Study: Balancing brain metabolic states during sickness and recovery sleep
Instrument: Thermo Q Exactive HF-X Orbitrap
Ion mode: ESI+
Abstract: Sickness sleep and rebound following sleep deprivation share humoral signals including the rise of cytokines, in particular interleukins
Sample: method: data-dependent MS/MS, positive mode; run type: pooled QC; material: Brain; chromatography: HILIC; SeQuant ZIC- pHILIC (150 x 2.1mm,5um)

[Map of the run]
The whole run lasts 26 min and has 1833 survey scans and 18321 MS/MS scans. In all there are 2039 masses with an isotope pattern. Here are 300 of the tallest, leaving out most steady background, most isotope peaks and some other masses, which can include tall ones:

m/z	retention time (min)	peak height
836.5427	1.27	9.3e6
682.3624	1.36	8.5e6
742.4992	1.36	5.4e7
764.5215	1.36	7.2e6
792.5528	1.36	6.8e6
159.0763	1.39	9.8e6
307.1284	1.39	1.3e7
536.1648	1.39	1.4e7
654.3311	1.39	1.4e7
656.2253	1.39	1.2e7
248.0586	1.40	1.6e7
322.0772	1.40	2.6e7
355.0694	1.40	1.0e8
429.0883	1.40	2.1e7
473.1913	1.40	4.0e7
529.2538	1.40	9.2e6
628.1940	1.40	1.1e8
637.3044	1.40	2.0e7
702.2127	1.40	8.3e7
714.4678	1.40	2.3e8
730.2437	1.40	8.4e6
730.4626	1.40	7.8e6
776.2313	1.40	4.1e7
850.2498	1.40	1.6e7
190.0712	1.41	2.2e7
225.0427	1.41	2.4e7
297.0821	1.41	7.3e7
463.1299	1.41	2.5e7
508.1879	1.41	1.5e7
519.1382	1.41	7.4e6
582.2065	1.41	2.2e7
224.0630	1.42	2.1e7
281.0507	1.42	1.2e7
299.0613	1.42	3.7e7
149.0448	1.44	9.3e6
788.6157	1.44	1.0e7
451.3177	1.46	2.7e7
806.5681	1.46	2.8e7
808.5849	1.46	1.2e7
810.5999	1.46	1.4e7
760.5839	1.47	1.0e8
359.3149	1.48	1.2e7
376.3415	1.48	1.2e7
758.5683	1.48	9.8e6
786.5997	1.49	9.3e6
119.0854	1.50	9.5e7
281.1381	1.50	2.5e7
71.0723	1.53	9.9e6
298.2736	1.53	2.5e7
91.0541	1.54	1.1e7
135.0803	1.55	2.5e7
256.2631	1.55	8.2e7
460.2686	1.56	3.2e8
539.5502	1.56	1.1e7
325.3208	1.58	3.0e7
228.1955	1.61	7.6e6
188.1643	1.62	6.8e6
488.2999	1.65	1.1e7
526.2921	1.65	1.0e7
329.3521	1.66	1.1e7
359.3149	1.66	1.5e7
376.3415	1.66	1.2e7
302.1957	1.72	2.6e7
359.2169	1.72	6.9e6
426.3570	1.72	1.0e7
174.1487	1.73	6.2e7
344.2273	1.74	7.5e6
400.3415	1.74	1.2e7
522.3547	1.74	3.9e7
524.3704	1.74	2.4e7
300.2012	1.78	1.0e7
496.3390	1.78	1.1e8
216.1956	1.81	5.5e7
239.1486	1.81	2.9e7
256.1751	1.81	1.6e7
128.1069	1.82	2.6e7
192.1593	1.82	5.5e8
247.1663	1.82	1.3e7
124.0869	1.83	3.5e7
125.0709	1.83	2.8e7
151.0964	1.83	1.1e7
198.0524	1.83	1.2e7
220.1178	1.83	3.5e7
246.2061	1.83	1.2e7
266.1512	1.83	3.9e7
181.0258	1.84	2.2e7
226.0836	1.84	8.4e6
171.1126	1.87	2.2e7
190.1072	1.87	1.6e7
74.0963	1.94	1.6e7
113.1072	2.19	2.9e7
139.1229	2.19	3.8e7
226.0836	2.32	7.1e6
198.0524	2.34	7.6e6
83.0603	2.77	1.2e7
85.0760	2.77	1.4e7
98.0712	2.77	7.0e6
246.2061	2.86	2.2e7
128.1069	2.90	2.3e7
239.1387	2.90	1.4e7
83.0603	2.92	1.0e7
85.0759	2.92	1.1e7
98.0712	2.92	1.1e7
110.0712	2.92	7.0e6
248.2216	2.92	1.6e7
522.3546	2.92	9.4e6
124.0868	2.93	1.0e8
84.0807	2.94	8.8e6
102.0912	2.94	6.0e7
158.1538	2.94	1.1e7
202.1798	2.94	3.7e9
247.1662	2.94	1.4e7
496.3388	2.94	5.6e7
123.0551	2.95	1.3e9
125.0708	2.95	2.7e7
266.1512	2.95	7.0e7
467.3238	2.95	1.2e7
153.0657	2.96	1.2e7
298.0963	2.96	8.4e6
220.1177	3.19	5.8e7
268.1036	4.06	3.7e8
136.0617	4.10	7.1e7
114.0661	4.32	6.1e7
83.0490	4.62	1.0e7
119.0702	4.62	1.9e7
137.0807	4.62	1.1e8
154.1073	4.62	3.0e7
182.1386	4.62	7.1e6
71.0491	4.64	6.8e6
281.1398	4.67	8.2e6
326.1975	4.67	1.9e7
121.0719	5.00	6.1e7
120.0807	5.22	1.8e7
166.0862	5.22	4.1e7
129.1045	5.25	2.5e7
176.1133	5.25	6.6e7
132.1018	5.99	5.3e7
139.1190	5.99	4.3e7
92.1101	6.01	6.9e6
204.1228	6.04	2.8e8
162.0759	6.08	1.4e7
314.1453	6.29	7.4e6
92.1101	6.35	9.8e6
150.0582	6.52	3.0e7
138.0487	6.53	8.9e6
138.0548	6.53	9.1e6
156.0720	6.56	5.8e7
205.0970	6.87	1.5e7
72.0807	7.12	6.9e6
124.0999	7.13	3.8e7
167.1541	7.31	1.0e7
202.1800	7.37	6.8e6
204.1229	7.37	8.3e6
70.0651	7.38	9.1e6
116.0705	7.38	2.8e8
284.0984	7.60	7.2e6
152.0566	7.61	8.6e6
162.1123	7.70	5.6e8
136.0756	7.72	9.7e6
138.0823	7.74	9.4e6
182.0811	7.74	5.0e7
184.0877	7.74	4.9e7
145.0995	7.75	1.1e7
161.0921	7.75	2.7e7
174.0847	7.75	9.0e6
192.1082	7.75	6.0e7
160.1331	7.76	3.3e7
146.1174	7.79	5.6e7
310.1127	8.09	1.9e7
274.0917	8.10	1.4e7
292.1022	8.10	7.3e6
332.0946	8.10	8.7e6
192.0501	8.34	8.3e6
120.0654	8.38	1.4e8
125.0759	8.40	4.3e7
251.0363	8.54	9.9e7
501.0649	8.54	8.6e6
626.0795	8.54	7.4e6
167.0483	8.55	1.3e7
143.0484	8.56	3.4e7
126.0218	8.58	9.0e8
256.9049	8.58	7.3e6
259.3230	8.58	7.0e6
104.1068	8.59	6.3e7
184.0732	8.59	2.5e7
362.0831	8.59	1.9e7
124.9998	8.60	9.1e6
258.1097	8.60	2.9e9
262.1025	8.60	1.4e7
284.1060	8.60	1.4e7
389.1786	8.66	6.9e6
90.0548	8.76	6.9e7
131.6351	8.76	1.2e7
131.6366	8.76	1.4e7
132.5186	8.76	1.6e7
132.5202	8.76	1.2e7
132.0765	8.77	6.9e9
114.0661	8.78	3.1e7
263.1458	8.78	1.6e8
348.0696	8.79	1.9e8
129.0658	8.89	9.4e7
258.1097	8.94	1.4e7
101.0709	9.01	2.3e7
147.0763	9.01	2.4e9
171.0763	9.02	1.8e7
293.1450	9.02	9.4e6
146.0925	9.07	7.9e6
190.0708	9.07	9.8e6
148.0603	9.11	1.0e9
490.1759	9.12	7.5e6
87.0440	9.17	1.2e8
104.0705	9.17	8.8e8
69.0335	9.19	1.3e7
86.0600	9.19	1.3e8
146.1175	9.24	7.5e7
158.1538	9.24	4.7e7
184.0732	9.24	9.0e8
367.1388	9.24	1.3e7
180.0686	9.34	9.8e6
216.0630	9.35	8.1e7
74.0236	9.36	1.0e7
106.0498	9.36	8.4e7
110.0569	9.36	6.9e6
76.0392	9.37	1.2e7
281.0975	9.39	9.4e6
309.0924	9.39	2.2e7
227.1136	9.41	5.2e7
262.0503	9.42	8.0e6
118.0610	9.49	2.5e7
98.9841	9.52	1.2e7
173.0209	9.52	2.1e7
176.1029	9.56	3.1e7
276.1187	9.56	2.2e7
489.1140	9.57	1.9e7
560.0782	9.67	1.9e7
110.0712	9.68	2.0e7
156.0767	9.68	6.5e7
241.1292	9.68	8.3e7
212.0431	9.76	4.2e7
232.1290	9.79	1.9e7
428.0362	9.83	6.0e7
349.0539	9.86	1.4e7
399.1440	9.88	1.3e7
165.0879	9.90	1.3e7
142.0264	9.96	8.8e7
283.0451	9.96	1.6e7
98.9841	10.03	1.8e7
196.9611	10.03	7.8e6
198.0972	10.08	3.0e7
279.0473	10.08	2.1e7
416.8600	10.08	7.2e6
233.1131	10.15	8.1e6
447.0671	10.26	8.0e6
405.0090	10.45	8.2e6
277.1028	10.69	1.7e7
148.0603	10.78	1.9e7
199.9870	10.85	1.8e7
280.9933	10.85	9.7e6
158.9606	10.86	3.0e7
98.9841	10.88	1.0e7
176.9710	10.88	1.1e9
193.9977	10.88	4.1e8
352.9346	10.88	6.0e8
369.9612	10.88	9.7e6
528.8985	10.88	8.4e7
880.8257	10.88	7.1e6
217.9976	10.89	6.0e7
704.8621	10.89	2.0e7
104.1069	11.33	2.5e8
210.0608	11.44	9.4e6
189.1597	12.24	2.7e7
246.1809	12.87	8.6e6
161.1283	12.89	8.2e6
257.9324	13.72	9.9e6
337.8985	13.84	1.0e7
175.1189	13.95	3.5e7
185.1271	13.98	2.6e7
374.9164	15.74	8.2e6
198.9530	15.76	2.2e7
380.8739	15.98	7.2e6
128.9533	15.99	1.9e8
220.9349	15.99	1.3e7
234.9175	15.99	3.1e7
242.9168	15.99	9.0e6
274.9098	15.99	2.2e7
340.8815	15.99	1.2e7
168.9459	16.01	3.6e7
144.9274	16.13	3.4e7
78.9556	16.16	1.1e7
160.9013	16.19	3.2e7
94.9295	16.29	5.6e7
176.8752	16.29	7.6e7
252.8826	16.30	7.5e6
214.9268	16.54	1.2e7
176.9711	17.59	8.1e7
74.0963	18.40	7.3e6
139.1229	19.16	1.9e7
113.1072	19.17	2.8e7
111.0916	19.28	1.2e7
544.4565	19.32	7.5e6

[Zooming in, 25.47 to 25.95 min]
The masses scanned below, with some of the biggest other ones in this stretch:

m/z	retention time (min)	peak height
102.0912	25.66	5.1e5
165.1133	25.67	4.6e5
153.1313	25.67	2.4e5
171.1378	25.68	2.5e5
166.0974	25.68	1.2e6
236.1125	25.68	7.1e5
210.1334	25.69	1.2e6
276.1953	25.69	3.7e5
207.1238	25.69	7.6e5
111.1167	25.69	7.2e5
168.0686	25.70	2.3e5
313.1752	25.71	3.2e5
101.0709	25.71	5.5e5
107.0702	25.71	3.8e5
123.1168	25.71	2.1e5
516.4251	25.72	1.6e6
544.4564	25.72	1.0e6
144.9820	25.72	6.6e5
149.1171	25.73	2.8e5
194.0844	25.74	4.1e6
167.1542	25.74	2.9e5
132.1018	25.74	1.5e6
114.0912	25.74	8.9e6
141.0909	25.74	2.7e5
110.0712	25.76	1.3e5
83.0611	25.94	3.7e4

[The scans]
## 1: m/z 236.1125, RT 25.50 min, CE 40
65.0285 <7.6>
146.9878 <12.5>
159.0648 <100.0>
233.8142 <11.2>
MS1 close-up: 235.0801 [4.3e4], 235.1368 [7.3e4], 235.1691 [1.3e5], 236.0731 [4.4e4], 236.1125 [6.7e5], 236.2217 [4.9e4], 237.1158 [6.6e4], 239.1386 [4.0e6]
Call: Tentatively triacetin, CC(=O)OCC(COC(C)=O)OC(C)=O or a related isomer (C9H14O6, [M+NH4]+).
Annotated peaks: 159.0648 C7H11O4+ loss of C2H7NO2
Possible structures for C9H14O6 [M+NH4]+ (probability): triacetin, CC(=O)OCC(COC(C)=O)OC(C)=O (0.48); not listed (0.52)

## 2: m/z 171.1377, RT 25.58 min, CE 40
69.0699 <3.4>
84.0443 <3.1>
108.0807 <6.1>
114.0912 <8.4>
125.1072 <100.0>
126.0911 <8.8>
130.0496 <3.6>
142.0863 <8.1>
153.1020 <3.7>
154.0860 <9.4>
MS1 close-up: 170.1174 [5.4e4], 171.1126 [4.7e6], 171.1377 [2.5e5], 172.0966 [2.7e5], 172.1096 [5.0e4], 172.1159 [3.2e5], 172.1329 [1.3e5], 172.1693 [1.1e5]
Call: Best ion formula, uncertain: C10H19O2+. The spectrum may be mixed.

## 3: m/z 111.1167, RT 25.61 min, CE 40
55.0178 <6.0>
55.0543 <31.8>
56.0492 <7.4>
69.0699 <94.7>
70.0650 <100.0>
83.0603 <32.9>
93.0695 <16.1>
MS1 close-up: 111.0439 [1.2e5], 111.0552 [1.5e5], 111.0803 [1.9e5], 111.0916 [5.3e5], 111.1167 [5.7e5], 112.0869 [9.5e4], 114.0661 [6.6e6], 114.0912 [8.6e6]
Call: Neutral losses: C3H6 to 69.0699, C4H8 to 55.0543. Low-mass fragments fit 69.0699 C5H9+, 55.0543 C4H7+. No confident formula. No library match. The spectrum may be mixed.

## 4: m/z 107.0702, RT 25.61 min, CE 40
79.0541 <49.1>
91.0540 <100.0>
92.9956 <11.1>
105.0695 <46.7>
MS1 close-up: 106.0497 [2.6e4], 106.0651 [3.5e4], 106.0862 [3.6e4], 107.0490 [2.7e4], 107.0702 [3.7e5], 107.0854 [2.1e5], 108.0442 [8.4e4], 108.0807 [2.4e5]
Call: Likely formula C4H10O3 ([M+H]+, ion C4H11O3+). Some main peaks are unassigned, so the spectrum may be mixed.

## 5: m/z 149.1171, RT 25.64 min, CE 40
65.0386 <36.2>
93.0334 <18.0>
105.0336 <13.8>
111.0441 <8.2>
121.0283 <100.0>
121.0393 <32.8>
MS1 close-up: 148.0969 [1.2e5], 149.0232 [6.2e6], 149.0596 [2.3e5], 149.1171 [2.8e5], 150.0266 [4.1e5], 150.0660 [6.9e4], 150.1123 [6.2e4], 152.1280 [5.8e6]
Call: Best ion formula, uncertain: C7H17O3+. The spectrum may be mixed.

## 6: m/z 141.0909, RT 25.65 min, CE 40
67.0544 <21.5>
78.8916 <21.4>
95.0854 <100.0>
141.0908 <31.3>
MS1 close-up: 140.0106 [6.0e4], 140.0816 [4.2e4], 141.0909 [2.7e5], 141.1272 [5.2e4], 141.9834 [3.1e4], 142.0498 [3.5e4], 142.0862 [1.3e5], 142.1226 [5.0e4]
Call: Composition C8H13O2+; not identified further.
Annotated peaks: 67.0544 C5H7+ loss of C3H6O2; 95.0854 C7H11+ loss of CH2O2; 141.0908 precursor

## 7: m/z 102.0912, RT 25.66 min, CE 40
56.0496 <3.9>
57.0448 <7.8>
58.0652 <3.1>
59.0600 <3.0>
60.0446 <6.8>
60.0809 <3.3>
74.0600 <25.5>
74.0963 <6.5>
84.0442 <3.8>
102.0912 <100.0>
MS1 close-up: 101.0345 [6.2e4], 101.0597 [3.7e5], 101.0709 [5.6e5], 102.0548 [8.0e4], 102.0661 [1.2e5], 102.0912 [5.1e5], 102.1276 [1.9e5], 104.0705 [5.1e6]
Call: Composition C5H12NO+; not identified further. Likely class: Carboxylic acids and derivatives.
Annotated peaks: 56.0496 C3H6N+ loss of C2H6O; 58.0652 C3H8N+ loss of C2H4O; 60.0446 C2H6NO+ loss of C3H6; 60.0809 C3H10N+ loss of C2H2O; 74.0600 C3H8NO+ loss of C2H4; 74.0963 C4H12N+ loss of CO; 102.0912 precursor

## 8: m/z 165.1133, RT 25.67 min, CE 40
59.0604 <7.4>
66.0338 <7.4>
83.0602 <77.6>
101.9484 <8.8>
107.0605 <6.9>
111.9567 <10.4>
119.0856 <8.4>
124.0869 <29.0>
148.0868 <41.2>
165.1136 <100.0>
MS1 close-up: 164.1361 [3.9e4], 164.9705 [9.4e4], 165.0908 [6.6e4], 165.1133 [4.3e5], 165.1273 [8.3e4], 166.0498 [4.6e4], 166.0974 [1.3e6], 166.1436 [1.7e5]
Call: Composition C8H13N4+; not identified further.
Annotated peaks: 59.0604 C2H7N2+ loss of C6H6N2; 66.0338 C4H4N+ loss of C4H9N3; 83.0602 C4H7N2+ loss of C4H6N2; 107.0605 C6H7N2+ loss of C2H6N2; 124.0869 C6H10N3+ loss of C2H3N; 148.0868 C8H10N3+ loss of NH3; 165.1136 precursor

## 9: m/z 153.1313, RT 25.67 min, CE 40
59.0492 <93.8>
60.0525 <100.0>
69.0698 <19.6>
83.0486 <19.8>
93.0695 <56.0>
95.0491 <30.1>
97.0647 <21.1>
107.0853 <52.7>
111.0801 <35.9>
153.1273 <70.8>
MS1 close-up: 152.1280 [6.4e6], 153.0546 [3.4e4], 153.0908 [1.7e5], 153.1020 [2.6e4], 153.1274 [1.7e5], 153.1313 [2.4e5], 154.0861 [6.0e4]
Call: Composition C6H18NO3+; not identified further. What was isolated is the M+1 isotope of that ion. The spectrum may be mixed.

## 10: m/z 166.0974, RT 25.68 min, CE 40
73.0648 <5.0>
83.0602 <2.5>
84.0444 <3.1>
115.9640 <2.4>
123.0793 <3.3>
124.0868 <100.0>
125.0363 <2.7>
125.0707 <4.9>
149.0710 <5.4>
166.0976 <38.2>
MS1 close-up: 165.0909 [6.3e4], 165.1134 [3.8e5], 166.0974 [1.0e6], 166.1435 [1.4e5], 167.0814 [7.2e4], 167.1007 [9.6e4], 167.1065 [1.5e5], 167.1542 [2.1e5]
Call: Composition C8H12N3O+; not identified further.
Annotated peaks: 73.0648 C4H9O+ loss of C4H3N3; 124.0868 C6H10N3+ loss of C2H2O; 125.0707 C6H9N2O+ loss of C2H3N; 149.0710 C8H9N2O+ loss of NH3; 166.0976 precursor

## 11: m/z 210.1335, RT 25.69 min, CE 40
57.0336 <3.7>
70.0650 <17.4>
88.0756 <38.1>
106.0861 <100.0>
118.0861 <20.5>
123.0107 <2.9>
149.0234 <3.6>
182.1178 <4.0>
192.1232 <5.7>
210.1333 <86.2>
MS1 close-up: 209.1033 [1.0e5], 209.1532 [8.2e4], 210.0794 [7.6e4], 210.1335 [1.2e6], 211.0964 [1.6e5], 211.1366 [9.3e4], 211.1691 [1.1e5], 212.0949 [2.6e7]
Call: Composition C8H20NO5+; not identified further.
Annotated peaks: 70.0650 C4H8N+; 88.0756 C4H10NO+ loss of C4H10O4; 106.0861 C4H12NO2+ loss of C4H8O3; 118.0861 C5H12NO2+ loss of C3H8O3; 192.1232 C8H18NO4+ loss of H2O; 210.1333 precursor

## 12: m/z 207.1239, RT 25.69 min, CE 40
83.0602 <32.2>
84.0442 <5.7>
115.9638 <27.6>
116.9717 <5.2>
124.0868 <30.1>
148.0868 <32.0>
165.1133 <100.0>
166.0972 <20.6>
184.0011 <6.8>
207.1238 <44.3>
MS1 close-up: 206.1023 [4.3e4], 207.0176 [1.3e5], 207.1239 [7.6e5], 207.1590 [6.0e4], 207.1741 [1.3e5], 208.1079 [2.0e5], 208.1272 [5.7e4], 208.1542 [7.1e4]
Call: Composition C10H15N4O+; not identified further.
Annotated peaks: 83.0602 C4H7N2+ loss of C6H8N2O; 84.0442 C4H6NO+ loss of C6H9N3; 124.0868 C6H10N3+ loss of C4H5NO; 148.0868 C8H10N3+ loss of C2H5NO; 165.1133 C8H13N4+ loss of C2H2O; 166.0972 C8H12N3O+ loss of C2H3N; 207.1238 precursor

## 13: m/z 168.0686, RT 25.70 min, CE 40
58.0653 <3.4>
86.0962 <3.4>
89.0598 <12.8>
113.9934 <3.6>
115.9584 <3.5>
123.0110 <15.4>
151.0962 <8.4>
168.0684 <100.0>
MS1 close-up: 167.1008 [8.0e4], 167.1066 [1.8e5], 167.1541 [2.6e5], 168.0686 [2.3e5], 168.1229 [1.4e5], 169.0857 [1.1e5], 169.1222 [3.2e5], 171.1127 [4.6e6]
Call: Likely formula C5H13NO3S ([M+H]+, ion C5H14NO3S+).
Annotated peaks: 58.0653 C3H8N+ loss of C2H6O3S; 86.0962 C5H12N+ loss of H2O3S; 89.0598 C4H9O2+ loss of CH5NOS; 123.0110 C3H7O3S+ loss of C2H7N; 168.0684 precursor
Possible structures for C5H13NO3S [M+H]+ (probability): 3-(dimethylamino)propane-1-sulfonic acid, CN(C)CCCS(=O)(=O)O (0.27); 3-(ethylamino)propane-1-sulfonic acid, CCNCCCS(=O)(=O)O (0.04); not listed (0.69)

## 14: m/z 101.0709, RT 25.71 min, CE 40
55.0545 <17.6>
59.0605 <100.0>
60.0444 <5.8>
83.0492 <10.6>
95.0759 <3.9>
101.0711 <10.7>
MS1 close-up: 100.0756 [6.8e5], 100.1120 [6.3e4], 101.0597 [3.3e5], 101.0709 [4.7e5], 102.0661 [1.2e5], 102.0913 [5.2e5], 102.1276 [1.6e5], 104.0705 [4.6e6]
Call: Likely formula C4H8N2O ([M+H]+, ion C4H9N2O+).
Annotated peaks: 59.0605 C2H7N2+ loss of C2H2O; 60.0444 C2H6NO+ loss of C2H3N; 101.0711 precursor

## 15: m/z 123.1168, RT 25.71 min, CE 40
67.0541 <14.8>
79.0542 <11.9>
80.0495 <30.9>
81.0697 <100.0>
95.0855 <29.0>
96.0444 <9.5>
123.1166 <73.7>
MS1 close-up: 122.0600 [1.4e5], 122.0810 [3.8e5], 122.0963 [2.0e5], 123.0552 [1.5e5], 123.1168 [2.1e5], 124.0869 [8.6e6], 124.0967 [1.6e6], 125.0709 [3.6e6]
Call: Composition C9H15+; not identified further.
Annotated peaks: 67.0541 C5H7+ loss of C4H8; 79.0542 C6H7+ loss of C3H8; 81.0697 C6H9+ loss of C3H6; 95.0855 C7H11+ loss of C2H4; 123.1166 precursor

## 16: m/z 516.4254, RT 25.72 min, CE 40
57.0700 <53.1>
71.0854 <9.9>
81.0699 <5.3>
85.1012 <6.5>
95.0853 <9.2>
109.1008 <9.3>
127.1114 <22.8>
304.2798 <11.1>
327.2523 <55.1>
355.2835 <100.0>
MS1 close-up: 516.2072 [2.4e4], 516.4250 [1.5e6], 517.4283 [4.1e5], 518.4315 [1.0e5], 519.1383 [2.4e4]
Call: Likely formula C29H54O6 ([M+NH4]+, ion C29H58NO6+).
Annotated peaks: 57.0700 C4H9+; 71.0854 C5H11+; 81.0699 C6H9+; 85.1012 C6H13+; 95.0853 C7H11+; 109.1008 C8H13+; 127.1114 C8H15O+; 327.2523 C19H35O4+ loss of C10H23NO2; 355.2835 C21H39O4+ loss of C8H19NO2

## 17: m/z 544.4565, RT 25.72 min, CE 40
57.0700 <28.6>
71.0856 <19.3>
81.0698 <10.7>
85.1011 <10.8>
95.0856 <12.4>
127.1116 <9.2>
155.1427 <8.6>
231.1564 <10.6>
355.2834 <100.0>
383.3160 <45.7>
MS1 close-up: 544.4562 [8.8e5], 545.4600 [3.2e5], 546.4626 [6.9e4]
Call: Likely formula C31H58O6 ([M+NH4]+, ion C31H62NO6+).
Annotated peaks: 57.0700 C4H9+; 71.0856 C5H11+; 81.0698 C6H9+; 85.1011 C6H13+; 95.0856 C7H11+; 127.1116 C8H15O+; 155.1427 C10H19O+; 355.2834 C21H39O4+ loss of C10H23NO2; 383.3160 C23H43O4+ loss of C8H19NO2

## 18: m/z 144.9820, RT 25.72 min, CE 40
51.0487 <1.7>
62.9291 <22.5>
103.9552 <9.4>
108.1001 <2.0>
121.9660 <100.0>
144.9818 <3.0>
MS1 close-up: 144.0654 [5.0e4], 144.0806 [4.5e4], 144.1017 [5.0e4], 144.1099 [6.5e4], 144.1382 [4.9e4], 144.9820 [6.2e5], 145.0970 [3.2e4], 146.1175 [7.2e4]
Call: Likely inorganic or metal-containing ion.

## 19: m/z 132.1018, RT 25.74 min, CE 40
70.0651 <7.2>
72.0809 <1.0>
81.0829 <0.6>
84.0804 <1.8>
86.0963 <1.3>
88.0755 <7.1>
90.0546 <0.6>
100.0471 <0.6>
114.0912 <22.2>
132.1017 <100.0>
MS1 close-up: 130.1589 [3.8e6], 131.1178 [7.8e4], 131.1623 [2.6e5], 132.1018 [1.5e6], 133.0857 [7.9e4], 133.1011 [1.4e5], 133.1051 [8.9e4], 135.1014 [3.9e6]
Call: Level 3: C6H13NO2 | [M+H]+ | 4-(2-Hydroxyethyl)morpholine or isomer | OCCN1CCOCC1.
Annotated peaks: 70.0651 C4H8N+ loss of C2H6O2; 84.0804 C5H10N+ loss of CH4O2; 86.0963 C5H12N+ loss of CH2O2; 88.0755 C4H10NO+ loss of C2H4O; 114.0912 C6H12NO+ loss of H2O; 132.1017 precursor

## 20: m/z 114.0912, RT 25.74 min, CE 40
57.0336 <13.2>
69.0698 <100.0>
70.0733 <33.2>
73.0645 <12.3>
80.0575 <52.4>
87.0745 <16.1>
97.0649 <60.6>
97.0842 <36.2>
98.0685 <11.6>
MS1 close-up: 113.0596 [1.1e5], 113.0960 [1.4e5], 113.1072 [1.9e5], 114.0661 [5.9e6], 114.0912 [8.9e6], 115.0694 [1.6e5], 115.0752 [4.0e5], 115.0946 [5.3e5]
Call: Composition C6H12NO+; not identified further.
Annotated peaks: 57.0336 C3H5O+ loss of C3H7N; 69.0698 C5H9+ loss of CH3NO; 73.0645 C4H9O+ loss of C2H3N; 97.0649 C6H9O+ loss of NH3

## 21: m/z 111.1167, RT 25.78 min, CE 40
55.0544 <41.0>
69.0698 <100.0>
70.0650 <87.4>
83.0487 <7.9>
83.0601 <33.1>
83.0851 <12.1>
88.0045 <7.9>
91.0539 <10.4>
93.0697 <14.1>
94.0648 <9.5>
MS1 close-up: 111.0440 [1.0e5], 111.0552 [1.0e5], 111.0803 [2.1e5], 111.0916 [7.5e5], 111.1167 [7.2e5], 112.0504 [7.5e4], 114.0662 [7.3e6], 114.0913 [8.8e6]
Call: Neutral losses: C3H6 to 69.0698, C4H8 to 55.0544. Low-mass fragments fit 83.0851 C6H11+, 69.0698 C5H9+, 55.0544 C4H7+. No confident formula. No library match. The spectrum may be mixed.

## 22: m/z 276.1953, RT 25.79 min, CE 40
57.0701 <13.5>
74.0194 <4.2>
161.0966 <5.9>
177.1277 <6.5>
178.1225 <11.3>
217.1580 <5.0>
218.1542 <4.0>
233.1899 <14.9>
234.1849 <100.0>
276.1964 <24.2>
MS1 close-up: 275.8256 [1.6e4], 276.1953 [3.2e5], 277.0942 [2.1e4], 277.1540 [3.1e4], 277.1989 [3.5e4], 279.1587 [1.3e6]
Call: Composition C17H26NO2+; not identified further.
Annotated peaks: 57.0701 C4H9+; 161.0966 C11H13O+ loss of C6H13NO; 177.1277 C12H17O+ loss of C5H9NO; 178.1225 C11H16NO+ loss of C6H10O; 217.1580 C15H21O+ loss of C2H5NO; 218.1542 C14H20NO+ loss of C3H6O; 233.1899 C16H25O+ loss of HNCO; 234.1849 C15H24NO+ loss of C2H2O; 276.1964 precursor

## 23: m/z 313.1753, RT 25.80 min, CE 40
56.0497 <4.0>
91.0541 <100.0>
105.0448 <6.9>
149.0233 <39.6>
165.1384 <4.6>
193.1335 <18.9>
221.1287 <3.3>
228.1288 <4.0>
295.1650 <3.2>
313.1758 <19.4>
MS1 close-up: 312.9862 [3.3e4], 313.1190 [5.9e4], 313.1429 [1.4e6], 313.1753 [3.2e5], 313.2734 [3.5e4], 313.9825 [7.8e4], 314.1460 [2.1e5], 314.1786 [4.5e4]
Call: Ranked ion formulas (unconfirmed): C15H25N2O5+ 0.96. Top candidate: [M+H]+ of C15H24N2O5. Under C15H25N2O5+: assigned product ions: 193.1335 C11H17N2O+, 165.1384 C10H17N2+, 149.0233 C8H5O3+, 105.0448 C6H5N2+, 91.0541 C7H7+. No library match. The spectrum may be mixed.

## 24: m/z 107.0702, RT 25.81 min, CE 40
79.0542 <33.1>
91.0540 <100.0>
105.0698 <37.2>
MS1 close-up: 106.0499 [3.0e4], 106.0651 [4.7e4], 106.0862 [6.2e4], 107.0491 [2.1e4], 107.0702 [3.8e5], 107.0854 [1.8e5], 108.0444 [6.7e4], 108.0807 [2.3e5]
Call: Likely formula C4H10O3 ([M+H]+, ion C4H11O3+). Some main peaks are unassigned, so the spectrum may be mixed.

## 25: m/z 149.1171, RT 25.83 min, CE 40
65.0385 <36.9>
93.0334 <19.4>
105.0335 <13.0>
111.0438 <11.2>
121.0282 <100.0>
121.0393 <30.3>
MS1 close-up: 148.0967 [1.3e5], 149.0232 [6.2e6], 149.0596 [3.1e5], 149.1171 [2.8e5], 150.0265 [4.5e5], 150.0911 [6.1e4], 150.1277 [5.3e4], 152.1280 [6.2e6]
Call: Best ion formula, uncertain: C7H17O3+. The spectrum may be mixed.

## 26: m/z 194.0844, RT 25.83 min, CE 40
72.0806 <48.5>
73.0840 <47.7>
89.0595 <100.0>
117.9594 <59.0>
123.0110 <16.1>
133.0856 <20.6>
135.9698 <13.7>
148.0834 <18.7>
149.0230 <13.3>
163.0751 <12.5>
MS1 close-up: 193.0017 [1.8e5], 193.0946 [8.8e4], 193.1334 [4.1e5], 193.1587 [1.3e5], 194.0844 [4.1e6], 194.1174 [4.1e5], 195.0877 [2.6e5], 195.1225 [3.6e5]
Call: Best ion formula, uncertain: C7H16NO3S+. Some main peaks are unassigned, so the spectrum may be mixed.

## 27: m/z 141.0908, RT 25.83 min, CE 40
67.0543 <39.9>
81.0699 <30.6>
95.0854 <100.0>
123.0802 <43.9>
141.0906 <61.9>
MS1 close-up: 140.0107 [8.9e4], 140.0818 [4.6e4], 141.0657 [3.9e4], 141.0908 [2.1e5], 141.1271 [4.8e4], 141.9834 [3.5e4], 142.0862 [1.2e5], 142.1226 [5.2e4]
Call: Likely formula C8H12O2 ([M+H]+, ion C8H13O2+).
Annotated peaks: 67.0543 C5H7+ loss of C3H6O2; 81.0699 C6H9+ loss of C2H4O2; 95.0854 C7H11+ loss of CH2O2; 123.0802 C8H11O+ loss of H2O; 141.0906 precursor

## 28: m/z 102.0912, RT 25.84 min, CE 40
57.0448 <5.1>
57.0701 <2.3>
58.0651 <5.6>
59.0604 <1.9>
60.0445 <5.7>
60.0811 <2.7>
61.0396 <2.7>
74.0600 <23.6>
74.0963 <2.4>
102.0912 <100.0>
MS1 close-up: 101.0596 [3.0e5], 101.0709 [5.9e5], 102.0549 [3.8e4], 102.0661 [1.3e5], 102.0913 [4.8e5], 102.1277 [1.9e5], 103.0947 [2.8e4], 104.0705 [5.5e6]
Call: Composition C5H12NO+; not identified further.
Annotated peaks: 57.0701 C4H9+ loss of CH3NO; 58.0651 C3H8N+ loss of C2H4O; 60.0445 C2H6NO+ loss of C3H6; 60.0811 C3H10N+ loss of C2H2O; 74.0600 C3H8NO+ loss of C2H4; 74.0963 C4H12N+ loss of CO; 102.0912 precursor

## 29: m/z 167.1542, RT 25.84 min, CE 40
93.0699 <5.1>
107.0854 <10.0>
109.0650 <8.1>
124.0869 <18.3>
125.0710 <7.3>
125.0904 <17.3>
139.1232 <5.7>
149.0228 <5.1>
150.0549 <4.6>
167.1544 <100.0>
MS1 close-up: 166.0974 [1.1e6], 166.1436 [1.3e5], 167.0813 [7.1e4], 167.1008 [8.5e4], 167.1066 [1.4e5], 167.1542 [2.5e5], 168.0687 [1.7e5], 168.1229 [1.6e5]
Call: Best ion formula, uncertain: C10H19N2+. The spectrum may be mixed.

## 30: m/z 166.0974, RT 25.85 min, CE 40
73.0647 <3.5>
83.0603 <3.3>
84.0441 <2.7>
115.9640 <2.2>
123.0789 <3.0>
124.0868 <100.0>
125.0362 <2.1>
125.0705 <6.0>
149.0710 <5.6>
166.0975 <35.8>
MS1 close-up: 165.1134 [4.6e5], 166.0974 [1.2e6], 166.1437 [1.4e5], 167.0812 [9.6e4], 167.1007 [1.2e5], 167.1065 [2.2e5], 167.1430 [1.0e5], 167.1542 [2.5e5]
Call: Composition C8H12N3O+; not identified further.
Annotated peaks: 124.0868 C6H10N3+ loss of C2H2O; 125.0705 C6H9N2O+ loss of C2H3N; 149.0710 C8H9N2O+ loss of NH3; 166.0975 precursor

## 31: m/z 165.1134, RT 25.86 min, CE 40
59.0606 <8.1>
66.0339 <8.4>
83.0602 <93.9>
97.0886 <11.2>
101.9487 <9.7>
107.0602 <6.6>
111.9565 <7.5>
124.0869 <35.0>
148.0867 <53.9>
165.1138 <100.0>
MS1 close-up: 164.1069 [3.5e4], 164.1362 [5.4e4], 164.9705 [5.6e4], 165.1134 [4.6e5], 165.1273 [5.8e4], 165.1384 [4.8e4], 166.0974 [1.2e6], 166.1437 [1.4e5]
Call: Composition C8H13N4+; not identified further.
Annotated peaks: 59.0606 C2H7N2+ loss of C6H6N2; 66.0339 C4H4N+ loss of C4H9N3; 83.0602 C4H7N2+ loss of C4H6N2; 107.0602 C6H7N2+ loss of C2H6N2; 124.0869 C6H10N3+ loss of C2H3N; 148.0867 C8H10N3+ loss of NH3; 165.1138 precursor

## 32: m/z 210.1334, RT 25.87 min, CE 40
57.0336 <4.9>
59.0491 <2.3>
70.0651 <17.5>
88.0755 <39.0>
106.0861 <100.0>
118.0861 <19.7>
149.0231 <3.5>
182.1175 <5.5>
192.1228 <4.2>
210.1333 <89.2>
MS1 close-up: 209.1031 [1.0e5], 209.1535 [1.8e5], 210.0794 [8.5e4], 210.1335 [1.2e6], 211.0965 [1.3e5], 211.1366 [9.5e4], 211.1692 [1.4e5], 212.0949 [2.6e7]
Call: [M+H]+ of C8H19NO5; probably bis-tris, OCCN(CCO)C(CO)(CO)CO or a near isomer.
Annotated peaks: 57.0336 C3H5O+; 70.0651 C4H8N+; 88.0755 C4H10NO+ loss of C4H10O4; 106.0861 C4H12NO2+ loss of C4H8O3; 118.0861 C5H12NO2+ loss of C3H8O3; 192.1228 C8H18NO4+ loss of H2O; 210.1333 precursor
Possible structures for C8H19NO5 [M+H]+ (probability): bis-tris, OCCN(CCO)C(CO)(CO)CO (0.44); not listed (0.56)

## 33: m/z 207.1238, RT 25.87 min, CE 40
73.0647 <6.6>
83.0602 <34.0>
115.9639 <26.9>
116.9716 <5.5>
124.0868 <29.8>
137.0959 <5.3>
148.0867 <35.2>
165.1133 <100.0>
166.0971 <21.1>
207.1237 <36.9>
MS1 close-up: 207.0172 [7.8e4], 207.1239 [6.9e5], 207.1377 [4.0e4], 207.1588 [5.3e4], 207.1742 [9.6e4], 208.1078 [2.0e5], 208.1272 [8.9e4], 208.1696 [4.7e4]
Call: Composition C10H15N4O+; not identified further.
Annotated peaks: 73.0647 C4H9O+ loss of C6H6N4; 83.0602 C4H7N2+ loss of C6H8N2O; 124.0868 C6H10N3+ loss of C4H5NO; 148.0867 C8H10N3+ loss of C2H5NO; 165.1133 C8H13N4+ loss of C2H2O; 166.0971 C8H12N3O+ loss of C2H3N; 207.1237 precursor

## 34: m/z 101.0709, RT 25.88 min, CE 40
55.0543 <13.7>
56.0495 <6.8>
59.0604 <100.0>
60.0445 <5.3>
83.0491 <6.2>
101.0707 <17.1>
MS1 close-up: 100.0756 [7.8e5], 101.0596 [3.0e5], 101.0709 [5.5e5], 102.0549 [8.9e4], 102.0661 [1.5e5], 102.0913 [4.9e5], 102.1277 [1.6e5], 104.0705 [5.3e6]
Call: Likely formula C4H8N2O ([M+H]+, ion C4H9N2O+).
Annotated peaks: 56.0495 C3H6N+ loss of CH3NO; 59.0604 C2H7N2+ loss of C2H2O; 60.0445 C2H6NO+ loss of C2H3N; 101.0707 precursor

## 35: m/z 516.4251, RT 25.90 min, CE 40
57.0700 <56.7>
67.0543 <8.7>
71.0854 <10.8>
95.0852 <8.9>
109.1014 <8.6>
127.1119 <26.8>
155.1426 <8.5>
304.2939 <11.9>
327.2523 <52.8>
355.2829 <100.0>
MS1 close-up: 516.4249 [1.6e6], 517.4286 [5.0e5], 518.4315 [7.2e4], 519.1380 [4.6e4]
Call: Likely formula C29H54O6 ([M+NH4]+, ion C29H58NO6+).
Annotated peaks: 57.0700 C4H9+; 67.0543 C5H7+; 71.0854 C5H11+; 95.0852 C7H11+; 109.1014 C8H13+; 127.1119 C8H15O+; 155.1426 C10H19O+; 327.2523 C19H35O4+ loss of C10H23NO2; 355.2829 C21H39O4+ loss of C8H19NO2

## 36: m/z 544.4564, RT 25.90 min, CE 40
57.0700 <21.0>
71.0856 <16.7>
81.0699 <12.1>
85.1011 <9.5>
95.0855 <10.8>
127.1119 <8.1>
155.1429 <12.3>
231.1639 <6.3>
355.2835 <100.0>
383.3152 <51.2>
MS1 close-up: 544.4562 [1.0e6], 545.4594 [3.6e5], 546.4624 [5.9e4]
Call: Likely formula C31H58O6 ([M+NH4]+, ion C31H62NO6+).
Annotated peaks: 57.0700 C4H9+; 71.0856 C5H11+; 81.0699 C6H9+; 85.1011 C6H13+; 95.0855 C7H11+; 127.1119 C8H15O+; 155.1429 C10H19O+; 355.2835 C21H39O4+ loss of C10H23NO2; 383.3152 C23H43O4+ loss of C8H19NO2

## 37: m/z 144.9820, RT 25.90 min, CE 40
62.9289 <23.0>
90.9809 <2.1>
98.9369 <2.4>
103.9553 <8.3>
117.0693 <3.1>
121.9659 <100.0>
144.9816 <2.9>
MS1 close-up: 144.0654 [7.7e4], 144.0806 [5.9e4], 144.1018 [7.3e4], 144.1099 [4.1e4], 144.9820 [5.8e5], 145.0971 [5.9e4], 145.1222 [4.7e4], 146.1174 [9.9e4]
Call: Likely inorganic or metal-containing ion.

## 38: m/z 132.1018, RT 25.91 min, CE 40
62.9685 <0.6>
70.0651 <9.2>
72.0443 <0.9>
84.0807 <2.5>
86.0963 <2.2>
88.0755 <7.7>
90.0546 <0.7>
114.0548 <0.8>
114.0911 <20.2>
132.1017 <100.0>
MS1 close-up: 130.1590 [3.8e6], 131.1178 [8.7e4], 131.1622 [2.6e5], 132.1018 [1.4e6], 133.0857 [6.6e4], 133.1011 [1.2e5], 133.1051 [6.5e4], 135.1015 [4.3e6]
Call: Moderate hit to 4-(2-Hydroxyethyl)morpholine, OCCN1CCOCC1; C6H13NO2 as [M+H]+. The formula is firmer than the structure.
Annotated peaks: 70.0651 C4H8N+ loss of C2H6O2; 84.0807 C5H10N+ loss of CH4O2; 86.0963 C5H12N+ loss of CH2O2; 88.0755 C4H10NO+ loss of C2H4O; 114.0911 C6H12NO+ loss of H2O; 132.1017 precursor

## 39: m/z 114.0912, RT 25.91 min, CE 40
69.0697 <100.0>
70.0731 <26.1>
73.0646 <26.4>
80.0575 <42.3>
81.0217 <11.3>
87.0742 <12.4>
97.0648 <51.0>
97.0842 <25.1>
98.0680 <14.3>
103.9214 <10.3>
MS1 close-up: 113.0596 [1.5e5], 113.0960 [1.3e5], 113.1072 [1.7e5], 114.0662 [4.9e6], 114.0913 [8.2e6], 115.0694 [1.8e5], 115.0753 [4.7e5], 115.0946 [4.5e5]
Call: Composition C6H12NO+; not identified further.
Annotated peaks: 69.0697 C5H9+ loss of CH3NO; 73.0646 C4H9O+ loss of C2H3N; 97.0648 C6H9O+ loss of NH3

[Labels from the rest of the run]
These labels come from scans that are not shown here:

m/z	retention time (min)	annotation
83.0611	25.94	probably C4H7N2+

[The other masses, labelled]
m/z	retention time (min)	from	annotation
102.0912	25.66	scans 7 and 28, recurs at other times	C5H12NO+ (perhaps background, or a peak's tail)
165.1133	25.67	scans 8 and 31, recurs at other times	C8H13N4+ (perhaps background, or a peak's tail)
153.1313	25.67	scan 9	perhaps an isotope peak of C6H18NO3+
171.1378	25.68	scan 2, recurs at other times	tentatively C10H19O2+ (the spectrum may be mixed) (perhaps background, or a peak's tail)
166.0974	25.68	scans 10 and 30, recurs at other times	C8H12N3O+ (perhaps background, or a peak's tail)
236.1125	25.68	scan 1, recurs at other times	tentatively triacetin or an isomer, C9H14O6 [M+NH4]+ (perhaps background, or a peak's tail)
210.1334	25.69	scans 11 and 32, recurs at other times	likely bis-tris or an isomer, C8H19NO5 [M+H]+, usually a lab contaminant (perhaps background, or a peak's tail)
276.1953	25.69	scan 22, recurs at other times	C17H26NO2+ (perhaps background, or a peak's tail)
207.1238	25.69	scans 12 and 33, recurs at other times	C10H15N4O+ (perhaps background, or a peak's tail)
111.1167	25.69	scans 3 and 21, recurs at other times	not assigned (perhaps background, or a peak's tail)
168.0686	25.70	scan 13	probably C5H13NO3S [M+H]+
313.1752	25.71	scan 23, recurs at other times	not assigned (perhaps background, or a peak's tail)
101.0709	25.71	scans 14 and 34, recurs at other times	probably C4H8N2O [M+H]+ (perhaps background, or a peak's tail)
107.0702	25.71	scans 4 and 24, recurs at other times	probably C4H10O3 [M+H]+ (the spectrum may be mixed) (perhaps background, or a peak's tail)
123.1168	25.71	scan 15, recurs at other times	C9H15+ (perhaps background, or a peak's tail)
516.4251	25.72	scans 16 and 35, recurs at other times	probably C29H54O6 [M+NH4]+ (perhaps background, or a peak's tail)
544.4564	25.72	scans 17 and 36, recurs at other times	probably C31H58O6 [M+NH4]+ (perhaps background, or a peak's tail)
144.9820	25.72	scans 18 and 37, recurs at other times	probably an inorganic or metal-containing ion (perhaps background, or a peak's tail)
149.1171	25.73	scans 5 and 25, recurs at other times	tentatively C7H17O3+ (the spectrum may be mixed) (perhaps background, or a peak's tail)
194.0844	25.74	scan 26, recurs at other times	tentatively C7H16NO3S+ (the spectrum may be mixed) (perhaps background, or a peak's tail)
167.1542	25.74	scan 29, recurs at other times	tentatively C10H19N2+ (the spectrum may be mixed) (perhaps background, or a peak's tail)
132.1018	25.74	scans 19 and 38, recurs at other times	tentatively 4-(2-Hydroxyethyl)morpholine or an isomer, C6H13NO2 [M+H]+, usually a lab contaminant (perhaps background, or a peak's tail)
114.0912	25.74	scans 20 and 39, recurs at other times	C6H12NO+ (perhaps background, or a peak's tail)
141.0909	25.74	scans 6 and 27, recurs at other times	probably C8H12O2 [M+H]+ (perhaps background, or a peak's tail)
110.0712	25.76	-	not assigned